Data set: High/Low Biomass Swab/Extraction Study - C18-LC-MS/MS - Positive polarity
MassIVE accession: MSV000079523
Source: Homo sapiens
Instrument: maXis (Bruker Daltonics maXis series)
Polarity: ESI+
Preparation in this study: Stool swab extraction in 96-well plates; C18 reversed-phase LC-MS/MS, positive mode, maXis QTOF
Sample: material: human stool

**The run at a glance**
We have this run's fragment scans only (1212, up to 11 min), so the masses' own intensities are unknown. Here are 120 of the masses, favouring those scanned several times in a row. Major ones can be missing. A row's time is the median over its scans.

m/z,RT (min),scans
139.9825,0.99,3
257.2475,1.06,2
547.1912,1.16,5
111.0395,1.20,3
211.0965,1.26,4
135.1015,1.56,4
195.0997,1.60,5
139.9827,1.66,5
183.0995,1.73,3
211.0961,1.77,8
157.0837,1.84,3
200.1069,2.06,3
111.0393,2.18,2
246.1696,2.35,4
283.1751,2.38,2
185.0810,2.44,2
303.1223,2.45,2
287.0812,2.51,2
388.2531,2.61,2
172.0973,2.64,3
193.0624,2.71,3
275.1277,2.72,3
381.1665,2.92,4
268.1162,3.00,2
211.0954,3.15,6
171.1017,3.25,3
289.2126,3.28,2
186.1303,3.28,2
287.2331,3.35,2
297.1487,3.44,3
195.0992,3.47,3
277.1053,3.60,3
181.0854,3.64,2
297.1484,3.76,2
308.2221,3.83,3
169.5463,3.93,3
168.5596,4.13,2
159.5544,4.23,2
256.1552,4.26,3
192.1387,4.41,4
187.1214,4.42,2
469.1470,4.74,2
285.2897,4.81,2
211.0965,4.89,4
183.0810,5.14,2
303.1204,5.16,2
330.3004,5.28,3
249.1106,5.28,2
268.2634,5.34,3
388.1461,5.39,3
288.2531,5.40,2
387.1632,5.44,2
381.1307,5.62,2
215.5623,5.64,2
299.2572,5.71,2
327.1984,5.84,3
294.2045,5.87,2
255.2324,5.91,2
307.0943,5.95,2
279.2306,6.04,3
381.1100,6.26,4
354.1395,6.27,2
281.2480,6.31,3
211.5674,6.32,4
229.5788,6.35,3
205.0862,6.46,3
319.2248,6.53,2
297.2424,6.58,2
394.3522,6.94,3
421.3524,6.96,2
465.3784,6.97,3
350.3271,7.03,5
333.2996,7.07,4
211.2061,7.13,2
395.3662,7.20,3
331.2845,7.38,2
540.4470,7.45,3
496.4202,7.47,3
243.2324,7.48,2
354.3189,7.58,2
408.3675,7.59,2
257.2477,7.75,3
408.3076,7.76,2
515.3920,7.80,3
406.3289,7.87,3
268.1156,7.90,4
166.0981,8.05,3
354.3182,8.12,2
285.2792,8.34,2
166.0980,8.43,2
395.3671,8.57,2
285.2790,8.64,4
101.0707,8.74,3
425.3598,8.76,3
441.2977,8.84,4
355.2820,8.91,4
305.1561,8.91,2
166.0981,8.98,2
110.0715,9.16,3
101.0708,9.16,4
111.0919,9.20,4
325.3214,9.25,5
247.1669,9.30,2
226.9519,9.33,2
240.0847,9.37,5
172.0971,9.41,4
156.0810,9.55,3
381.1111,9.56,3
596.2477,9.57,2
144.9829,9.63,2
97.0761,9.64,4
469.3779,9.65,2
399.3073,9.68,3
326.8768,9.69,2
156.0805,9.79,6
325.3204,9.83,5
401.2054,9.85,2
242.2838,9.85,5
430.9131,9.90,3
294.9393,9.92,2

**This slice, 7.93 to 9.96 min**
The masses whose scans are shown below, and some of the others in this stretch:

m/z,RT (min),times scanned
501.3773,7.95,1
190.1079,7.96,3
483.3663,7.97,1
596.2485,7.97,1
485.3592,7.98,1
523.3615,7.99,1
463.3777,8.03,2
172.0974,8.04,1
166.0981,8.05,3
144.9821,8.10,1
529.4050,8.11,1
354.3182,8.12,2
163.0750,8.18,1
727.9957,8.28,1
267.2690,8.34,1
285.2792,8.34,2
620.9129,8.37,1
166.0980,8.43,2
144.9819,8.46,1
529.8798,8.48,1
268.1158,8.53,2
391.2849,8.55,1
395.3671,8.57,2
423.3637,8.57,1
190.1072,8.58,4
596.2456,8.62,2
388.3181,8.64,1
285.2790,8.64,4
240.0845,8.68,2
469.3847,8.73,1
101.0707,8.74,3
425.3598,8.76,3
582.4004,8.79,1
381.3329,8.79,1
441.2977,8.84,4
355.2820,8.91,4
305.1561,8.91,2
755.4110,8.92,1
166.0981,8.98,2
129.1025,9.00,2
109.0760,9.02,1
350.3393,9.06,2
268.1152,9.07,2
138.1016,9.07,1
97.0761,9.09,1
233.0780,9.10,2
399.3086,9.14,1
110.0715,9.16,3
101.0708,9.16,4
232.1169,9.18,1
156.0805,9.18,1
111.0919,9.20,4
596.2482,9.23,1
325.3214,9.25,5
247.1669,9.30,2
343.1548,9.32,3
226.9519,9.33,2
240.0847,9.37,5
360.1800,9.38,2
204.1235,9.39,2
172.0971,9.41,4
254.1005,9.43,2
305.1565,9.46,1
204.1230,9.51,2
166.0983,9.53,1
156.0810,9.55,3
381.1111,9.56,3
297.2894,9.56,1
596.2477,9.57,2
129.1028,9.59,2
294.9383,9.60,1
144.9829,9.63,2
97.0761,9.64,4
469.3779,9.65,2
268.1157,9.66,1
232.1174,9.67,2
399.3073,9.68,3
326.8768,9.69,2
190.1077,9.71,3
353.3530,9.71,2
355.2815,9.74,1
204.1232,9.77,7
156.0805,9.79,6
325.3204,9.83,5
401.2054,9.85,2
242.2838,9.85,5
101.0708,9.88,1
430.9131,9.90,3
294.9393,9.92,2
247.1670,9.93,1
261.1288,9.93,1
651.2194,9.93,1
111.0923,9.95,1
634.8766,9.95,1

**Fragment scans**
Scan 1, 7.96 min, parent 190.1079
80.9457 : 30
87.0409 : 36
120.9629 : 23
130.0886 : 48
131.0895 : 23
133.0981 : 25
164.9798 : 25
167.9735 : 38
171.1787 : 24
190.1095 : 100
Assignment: Composition C8H16NO4+; not identified further. A better scan would help confirm this. Some main peaks are unassigned, so the spectrum may be mixed.

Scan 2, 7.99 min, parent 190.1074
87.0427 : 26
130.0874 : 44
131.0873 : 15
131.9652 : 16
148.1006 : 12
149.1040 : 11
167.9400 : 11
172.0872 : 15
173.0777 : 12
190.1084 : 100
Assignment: Ion formula probably C8H16NO4+.

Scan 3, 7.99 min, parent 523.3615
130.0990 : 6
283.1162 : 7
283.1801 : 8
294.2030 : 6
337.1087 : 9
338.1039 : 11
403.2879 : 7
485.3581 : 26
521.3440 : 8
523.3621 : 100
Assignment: Composition C28H52NaO7+; not identified further. This ion alone may not settle the call.

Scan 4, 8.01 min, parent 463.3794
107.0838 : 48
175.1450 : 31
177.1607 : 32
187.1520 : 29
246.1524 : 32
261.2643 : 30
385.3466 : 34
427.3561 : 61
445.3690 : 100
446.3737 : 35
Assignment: Ion formula probably C29H51O4+. Some main peaks are unassigned, so the spectrum may be mixed.

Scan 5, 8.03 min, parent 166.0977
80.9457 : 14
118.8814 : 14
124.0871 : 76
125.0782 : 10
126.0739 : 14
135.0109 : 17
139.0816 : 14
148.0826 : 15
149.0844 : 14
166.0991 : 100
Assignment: Ion formula probably C8H12N3O+. A better scan would help confirm this.

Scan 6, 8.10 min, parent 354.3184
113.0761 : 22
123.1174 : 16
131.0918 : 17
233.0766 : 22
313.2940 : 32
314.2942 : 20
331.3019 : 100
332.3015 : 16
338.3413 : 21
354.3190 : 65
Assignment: Low-mass fragments fit 123.1174 C9H15+.

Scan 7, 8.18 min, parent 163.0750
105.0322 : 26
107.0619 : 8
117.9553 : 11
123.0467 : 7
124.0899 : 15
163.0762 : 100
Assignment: Ion formula probably C10H11O2+. A better scan would help confirm this.

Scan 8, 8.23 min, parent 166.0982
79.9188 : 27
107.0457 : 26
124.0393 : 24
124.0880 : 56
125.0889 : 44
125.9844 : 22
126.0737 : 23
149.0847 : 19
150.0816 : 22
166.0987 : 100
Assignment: Ion formula probably C8H12N3O+. A better scan would help confirm this.

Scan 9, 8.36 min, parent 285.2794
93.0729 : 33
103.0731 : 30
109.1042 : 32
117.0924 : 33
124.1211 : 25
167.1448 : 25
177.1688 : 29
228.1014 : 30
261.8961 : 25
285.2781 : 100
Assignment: Ion formula probably C18H37O2+. Some main peaks are unassigned, so the spectrum may be mixed.

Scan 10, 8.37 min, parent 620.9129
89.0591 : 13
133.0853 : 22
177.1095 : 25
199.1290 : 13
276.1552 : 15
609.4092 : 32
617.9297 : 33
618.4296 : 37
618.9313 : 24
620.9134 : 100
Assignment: Low-mass fragments fit 89.0591 C4H9O2+. Often a marker: 89.0591 (polyethylene glycol unit); isomers are possible.

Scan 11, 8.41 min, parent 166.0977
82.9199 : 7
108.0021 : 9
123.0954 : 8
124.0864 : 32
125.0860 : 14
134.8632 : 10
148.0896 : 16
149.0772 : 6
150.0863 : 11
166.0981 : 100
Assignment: Composition C8H12N3O+; not identified further. A better scan would help confirm this.

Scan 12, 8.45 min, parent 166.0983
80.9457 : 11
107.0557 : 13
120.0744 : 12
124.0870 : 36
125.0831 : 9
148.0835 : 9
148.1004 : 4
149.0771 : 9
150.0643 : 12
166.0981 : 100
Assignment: Ion formula probably C8H12N3O+. A better scan would help confirm this.

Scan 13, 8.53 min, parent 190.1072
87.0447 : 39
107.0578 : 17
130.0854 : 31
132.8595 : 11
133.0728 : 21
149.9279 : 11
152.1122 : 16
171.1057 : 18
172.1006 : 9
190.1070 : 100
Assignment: Ion formula probably C8H16NO4+. (p = 0.79).
Annotated peaks:
- 87.0447: C4H7O2+
- 130.0854: C6H12NO2+ (C2H4O2 lost)
- 190.1070: C8H16NO4+ (precursor)

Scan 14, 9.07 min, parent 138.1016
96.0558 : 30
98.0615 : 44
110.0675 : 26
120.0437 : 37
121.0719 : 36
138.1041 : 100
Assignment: Ion formula probably C7H12N3+. A better scan would help confirm this.

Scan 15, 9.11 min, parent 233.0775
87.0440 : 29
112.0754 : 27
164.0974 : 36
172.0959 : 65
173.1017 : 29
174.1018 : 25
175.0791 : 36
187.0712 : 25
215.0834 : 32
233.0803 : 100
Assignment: Precursor loses CH2O2 to 187.0712. Low-mass fragments fit 87.0440 C4H7O2+.

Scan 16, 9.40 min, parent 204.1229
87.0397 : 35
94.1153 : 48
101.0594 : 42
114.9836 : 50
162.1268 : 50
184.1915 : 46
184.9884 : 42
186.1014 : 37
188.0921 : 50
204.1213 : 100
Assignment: Ion formula probably C9H18NO4+. A better scan would help confirm this.

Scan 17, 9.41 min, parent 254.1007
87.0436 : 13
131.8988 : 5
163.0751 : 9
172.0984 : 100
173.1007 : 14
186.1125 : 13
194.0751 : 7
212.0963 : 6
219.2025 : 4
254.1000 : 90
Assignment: [M+Na]+ of C10H17NO5; best candidate, uncertain: 2-[acetyl(2-acetyloxyethyl)amino]ethyl acetate, CC(=O)OCCN(CCOC(C)=O)C(C)=O. (p = 0.54). Likely class: Carboxylic acids and derivatives. A better scan would help confirm this.
Chance of each structure for C10H17NO5 [M+Na]+:
- 2-[acetyl(2-acetyloxyethyl)amino]ethyl acetate, CC(=O)OCCN(CCOC(C)=O)C(C)=O 0.54
- not listed 0.46
Annotated peaks:
- 87.0436: C4H7O2+
- 163.0751: C10H11O2+
- 172.0984: C8H14NO3+ (C2H3NaO2 lost)
- 186.1125: C9H16NO3+ (CHNaO2 lost)
- 254.1000: C10H17NNaO5+ (precursor)

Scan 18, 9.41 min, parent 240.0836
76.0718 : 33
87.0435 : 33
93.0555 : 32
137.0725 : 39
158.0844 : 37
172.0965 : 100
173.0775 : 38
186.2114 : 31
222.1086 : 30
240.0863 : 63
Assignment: Low-mass fragments fit 87.0435 C4H7O2+.

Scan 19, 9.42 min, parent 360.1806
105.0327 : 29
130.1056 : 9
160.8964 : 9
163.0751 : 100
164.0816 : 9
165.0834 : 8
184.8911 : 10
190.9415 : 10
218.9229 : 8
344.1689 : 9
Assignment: Ion formula probably C20H26NO5+. (p = 0.57).
Annotated peaks:
- 105.0327: C7H5O+
- 163.0751: C10H11O2+

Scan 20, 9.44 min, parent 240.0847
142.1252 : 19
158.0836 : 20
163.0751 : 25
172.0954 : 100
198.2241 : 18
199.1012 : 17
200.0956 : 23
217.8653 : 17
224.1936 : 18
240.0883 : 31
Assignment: Ion formula probably C9H15NNaO5+. This ion alone may not settle the call.

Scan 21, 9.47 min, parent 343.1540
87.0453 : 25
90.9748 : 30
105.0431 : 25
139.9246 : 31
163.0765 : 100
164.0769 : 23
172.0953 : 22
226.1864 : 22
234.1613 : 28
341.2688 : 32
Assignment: Ion formula probably C20H23O5+. A better scan would help confirm this. Some main peaks are unassigned, so the spectrum may be mixed.

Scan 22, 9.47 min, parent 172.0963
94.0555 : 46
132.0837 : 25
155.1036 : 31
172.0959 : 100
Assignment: Ion formula probably C8H14NO3+. A better scan would help confirm this.

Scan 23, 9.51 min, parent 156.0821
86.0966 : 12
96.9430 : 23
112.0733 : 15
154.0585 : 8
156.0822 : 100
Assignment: Ion formula probably C11H10N+. A better scan would help confirm this.

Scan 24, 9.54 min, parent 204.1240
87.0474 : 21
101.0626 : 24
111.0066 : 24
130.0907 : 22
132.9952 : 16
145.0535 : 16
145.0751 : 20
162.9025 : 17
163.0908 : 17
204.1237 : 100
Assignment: Ion formula probably C9H18NO4+. A better scan would help confirm this.

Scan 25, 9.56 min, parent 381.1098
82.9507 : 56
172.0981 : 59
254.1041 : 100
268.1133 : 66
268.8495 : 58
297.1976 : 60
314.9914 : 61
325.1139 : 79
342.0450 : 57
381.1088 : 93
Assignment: Ion formula probably C20H22KO5+. This ion alone may not settle the call. Some main peaks are unassigned, so the spectrum may be mixed.

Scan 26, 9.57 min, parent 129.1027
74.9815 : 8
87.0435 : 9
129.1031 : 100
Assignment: Composition C6H13N2O+; not identified further. A better scan would help confirm this.

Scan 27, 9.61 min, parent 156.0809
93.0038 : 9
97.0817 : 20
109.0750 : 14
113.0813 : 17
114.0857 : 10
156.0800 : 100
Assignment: Ion formula probably C11H10N+. A better scan would help confirm this.

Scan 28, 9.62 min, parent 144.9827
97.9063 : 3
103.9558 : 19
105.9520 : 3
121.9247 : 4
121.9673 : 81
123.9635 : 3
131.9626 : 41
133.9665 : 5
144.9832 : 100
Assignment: Likely inorganic or metal-containing ion. (p = 0.80)

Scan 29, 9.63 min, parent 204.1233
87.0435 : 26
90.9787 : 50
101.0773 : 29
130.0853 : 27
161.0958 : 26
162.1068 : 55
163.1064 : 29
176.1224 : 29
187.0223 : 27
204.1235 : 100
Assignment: Ion formula probably C9H18NO4+. A better scan would help confirm this. Some main peaks are unassigned, so the spectrum may be mixed.

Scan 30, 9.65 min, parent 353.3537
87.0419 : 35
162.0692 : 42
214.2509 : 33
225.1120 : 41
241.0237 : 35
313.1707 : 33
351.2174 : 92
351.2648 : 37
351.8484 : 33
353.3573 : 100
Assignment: No confident match or formula.

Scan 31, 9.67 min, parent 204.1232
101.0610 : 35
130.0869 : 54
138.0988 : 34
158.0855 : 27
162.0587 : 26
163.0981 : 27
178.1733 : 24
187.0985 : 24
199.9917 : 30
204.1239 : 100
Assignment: Ion formula probably C9H18NO4+.

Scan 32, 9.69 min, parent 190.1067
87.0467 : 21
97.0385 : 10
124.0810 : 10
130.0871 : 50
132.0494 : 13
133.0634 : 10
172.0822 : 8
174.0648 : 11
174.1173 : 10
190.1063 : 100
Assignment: Composition C8H16NO4+; not identified further. A better scan would help confirm this.

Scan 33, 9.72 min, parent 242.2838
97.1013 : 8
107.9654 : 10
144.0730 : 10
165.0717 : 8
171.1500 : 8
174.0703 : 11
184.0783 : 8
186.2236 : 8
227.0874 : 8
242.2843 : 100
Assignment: Ion formula probably C16H36N+. A better scan would help confirm this.

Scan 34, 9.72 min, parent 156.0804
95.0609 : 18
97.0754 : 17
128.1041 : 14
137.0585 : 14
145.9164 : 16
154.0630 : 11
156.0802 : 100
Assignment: Ion formula probably C11H10N+. A better scan would help confirm this.

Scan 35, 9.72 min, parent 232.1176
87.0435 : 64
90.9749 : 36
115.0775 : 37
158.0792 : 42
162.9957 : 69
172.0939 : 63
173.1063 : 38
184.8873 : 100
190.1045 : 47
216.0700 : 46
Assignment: Ion formula probably C10H18NO5+. This ion alone may not settle the call. Some main peaks are unassigned, so the spectrum may be mixed.

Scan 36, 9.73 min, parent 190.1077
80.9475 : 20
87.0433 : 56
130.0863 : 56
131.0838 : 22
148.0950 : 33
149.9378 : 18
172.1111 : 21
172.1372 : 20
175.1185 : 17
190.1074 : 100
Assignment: Ion formula probably C8H16NO4+.

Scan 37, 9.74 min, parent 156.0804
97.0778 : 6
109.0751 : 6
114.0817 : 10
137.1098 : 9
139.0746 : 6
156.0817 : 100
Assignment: Ion formula probably C11H10N+. A better scan would help confirm this.

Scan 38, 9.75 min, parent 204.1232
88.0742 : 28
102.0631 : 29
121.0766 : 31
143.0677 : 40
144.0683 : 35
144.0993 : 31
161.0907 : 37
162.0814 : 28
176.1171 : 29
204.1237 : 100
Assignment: Ion formula probably C9H18NO4+. A better scan would help confirm this. Some main peaks are unassigned, so the spectrum may be mixed.

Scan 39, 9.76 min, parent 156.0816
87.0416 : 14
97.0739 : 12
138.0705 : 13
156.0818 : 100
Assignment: Ion formula probably C11H10N+. A better scan would help confirm this.

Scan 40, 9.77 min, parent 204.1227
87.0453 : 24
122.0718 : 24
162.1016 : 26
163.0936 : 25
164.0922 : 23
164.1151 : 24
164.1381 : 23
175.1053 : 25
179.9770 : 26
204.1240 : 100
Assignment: Ion formula probably C9H18NO4+. A better scan would help confirm this. Some main peaks are unassigned, so the spectrum may be mixed.

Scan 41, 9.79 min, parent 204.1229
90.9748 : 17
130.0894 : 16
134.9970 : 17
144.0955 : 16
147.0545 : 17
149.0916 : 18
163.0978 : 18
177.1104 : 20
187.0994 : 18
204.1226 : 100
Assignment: Ion formula probably C9H18NO4+. A better scan would help confirm this.

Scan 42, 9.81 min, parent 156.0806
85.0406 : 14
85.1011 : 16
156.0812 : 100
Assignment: Ion formula probably C11H10N+. A better scan would help confirm this.

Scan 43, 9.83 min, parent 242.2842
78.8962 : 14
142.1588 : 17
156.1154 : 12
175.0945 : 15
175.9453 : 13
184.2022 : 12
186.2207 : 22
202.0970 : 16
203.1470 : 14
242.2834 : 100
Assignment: Composition C16H36N+; not identified further.

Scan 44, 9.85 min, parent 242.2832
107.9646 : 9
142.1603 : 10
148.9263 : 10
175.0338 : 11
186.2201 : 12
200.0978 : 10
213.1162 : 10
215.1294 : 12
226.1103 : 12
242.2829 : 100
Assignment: Ion formula probably C16H36N+. A better scan would help confirm this.

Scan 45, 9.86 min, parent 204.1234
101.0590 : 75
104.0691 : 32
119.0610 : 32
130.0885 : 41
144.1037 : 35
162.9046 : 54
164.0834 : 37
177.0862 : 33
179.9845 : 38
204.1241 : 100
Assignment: Ion formula probably C9H18NO4+. Some main peaks are unassigned, so the spectrum may be mixed.

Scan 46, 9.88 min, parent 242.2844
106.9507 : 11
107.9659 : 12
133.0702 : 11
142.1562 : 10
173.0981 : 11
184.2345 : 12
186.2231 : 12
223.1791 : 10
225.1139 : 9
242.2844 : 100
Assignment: Ion formula probably C16H36N+.

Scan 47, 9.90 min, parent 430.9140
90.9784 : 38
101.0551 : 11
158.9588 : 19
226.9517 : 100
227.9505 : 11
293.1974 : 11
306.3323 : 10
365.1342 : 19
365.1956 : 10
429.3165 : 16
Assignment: Likely salt cluster ion. A better scan would help confirm this. (p = 0.65)

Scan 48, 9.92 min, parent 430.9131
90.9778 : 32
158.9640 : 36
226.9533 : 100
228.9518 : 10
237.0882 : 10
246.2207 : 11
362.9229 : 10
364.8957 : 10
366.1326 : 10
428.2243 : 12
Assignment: Likely salt cluster ion. A better scan would help confirm this. (p = 0.60)

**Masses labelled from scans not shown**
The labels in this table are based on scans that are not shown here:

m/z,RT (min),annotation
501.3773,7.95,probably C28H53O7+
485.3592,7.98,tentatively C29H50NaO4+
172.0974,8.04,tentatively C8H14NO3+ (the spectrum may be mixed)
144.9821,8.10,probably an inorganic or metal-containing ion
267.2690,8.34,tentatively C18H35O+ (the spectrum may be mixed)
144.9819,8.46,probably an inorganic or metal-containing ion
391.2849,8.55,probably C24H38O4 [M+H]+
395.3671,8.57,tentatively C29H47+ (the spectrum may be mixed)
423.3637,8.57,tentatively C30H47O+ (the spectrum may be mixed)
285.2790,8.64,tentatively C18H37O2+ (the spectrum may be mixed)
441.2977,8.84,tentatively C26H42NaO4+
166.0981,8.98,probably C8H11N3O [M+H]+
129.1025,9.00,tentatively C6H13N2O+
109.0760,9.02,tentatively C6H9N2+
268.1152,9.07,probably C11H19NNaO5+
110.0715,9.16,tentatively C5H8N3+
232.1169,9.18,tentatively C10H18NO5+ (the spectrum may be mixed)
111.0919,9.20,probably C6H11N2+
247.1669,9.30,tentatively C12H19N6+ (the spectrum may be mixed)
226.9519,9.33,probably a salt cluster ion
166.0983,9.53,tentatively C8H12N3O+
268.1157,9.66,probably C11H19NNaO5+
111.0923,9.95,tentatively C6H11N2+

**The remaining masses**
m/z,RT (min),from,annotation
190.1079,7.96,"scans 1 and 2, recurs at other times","probably C8H16NO4+ (the spectrum may be mixed) (perhaps background, or a peak's tail)"
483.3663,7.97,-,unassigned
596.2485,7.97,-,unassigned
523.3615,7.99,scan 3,probably C28H52NaO7+
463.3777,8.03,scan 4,tentatively C29H51O4+ (the spectrum may be mixed)
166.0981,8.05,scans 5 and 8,tentatively C8H12N3O+
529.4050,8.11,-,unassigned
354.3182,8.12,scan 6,unassigned
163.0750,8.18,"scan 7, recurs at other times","tentatively C10H11O2+ (perhaps background, or a peak's tail)"
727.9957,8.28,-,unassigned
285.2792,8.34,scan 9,tentatively C18H37O2+ (the spectrum may be mixed)
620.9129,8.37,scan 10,unassigned
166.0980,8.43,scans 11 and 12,probably C8H12N3O+
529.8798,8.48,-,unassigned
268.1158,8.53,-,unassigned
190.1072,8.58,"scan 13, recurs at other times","tentatively C8H16NO4+ (perhaps background, or a peak's tail)"
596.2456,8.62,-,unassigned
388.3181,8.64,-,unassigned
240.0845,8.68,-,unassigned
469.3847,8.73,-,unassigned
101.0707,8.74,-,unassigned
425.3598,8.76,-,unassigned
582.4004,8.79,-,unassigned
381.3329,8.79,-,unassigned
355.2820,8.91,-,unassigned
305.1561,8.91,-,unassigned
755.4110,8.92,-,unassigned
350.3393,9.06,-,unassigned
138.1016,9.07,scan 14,tentatively C7H12N3+
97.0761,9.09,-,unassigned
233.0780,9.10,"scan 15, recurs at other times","unassigned (perhaps background, or a peak's tail)"
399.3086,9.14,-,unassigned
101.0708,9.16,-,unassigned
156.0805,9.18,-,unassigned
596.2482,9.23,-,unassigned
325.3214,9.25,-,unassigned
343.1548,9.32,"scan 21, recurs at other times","tentatively C20H23O5+ (the spectrum may be mixed) (perhaps background, or a peak's tail)"
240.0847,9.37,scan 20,tentatively C9H15NNaO5+
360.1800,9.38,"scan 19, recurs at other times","tentatively C20H26NO5+ (perhaps background, or a peak's tail)"
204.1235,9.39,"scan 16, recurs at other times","tentatively C9H18NO4+ (perhaps background, or a peak's tail)"
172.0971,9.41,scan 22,tentatively C8H14NO3+
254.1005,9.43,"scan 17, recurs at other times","tentatively 2-[acetyl(2-acetyloxyethyl)amino]ethyl acetate, C10H17NO5 [M+Na]+, usually a lab contaminant (perhaps background, or a peak's tail)"
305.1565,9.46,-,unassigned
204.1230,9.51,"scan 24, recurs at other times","tentatively C9H18NO4+ (perhaps background, or a peak's tail)"
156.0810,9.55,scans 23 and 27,tentatively C11H10N+
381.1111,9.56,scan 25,tentatively C20H22KO5+ (the spectrum may be mixed)
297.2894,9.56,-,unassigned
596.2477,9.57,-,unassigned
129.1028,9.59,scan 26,probably C6H13N2O+
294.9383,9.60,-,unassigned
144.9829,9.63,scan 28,probably an inorganic or metal-containing ion
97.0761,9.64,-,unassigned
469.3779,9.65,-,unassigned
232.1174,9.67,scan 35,tentatively C10H18NO5+ (the spectrum may be mixed)
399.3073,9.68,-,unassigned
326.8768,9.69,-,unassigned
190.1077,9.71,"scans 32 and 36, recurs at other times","probably C8H16NO4+ (perhaps background, or a peak's tail)"
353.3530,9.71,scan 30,unassigned
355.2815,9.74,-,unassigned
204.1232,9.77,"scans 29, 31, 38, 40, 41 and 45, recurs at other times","tentatively C9H18NO4+ (the spectrum may be mixed) (perhaps background, or a peak's tail)"
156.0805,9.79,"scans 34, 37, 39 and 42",tentatively C11H10N+
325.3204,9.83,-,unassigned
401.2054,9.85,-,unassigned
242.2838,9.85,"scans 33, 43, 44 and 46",tentatively C16H36N+
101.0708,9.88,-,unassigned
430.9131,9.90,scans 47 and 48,probably a salt cluster ion
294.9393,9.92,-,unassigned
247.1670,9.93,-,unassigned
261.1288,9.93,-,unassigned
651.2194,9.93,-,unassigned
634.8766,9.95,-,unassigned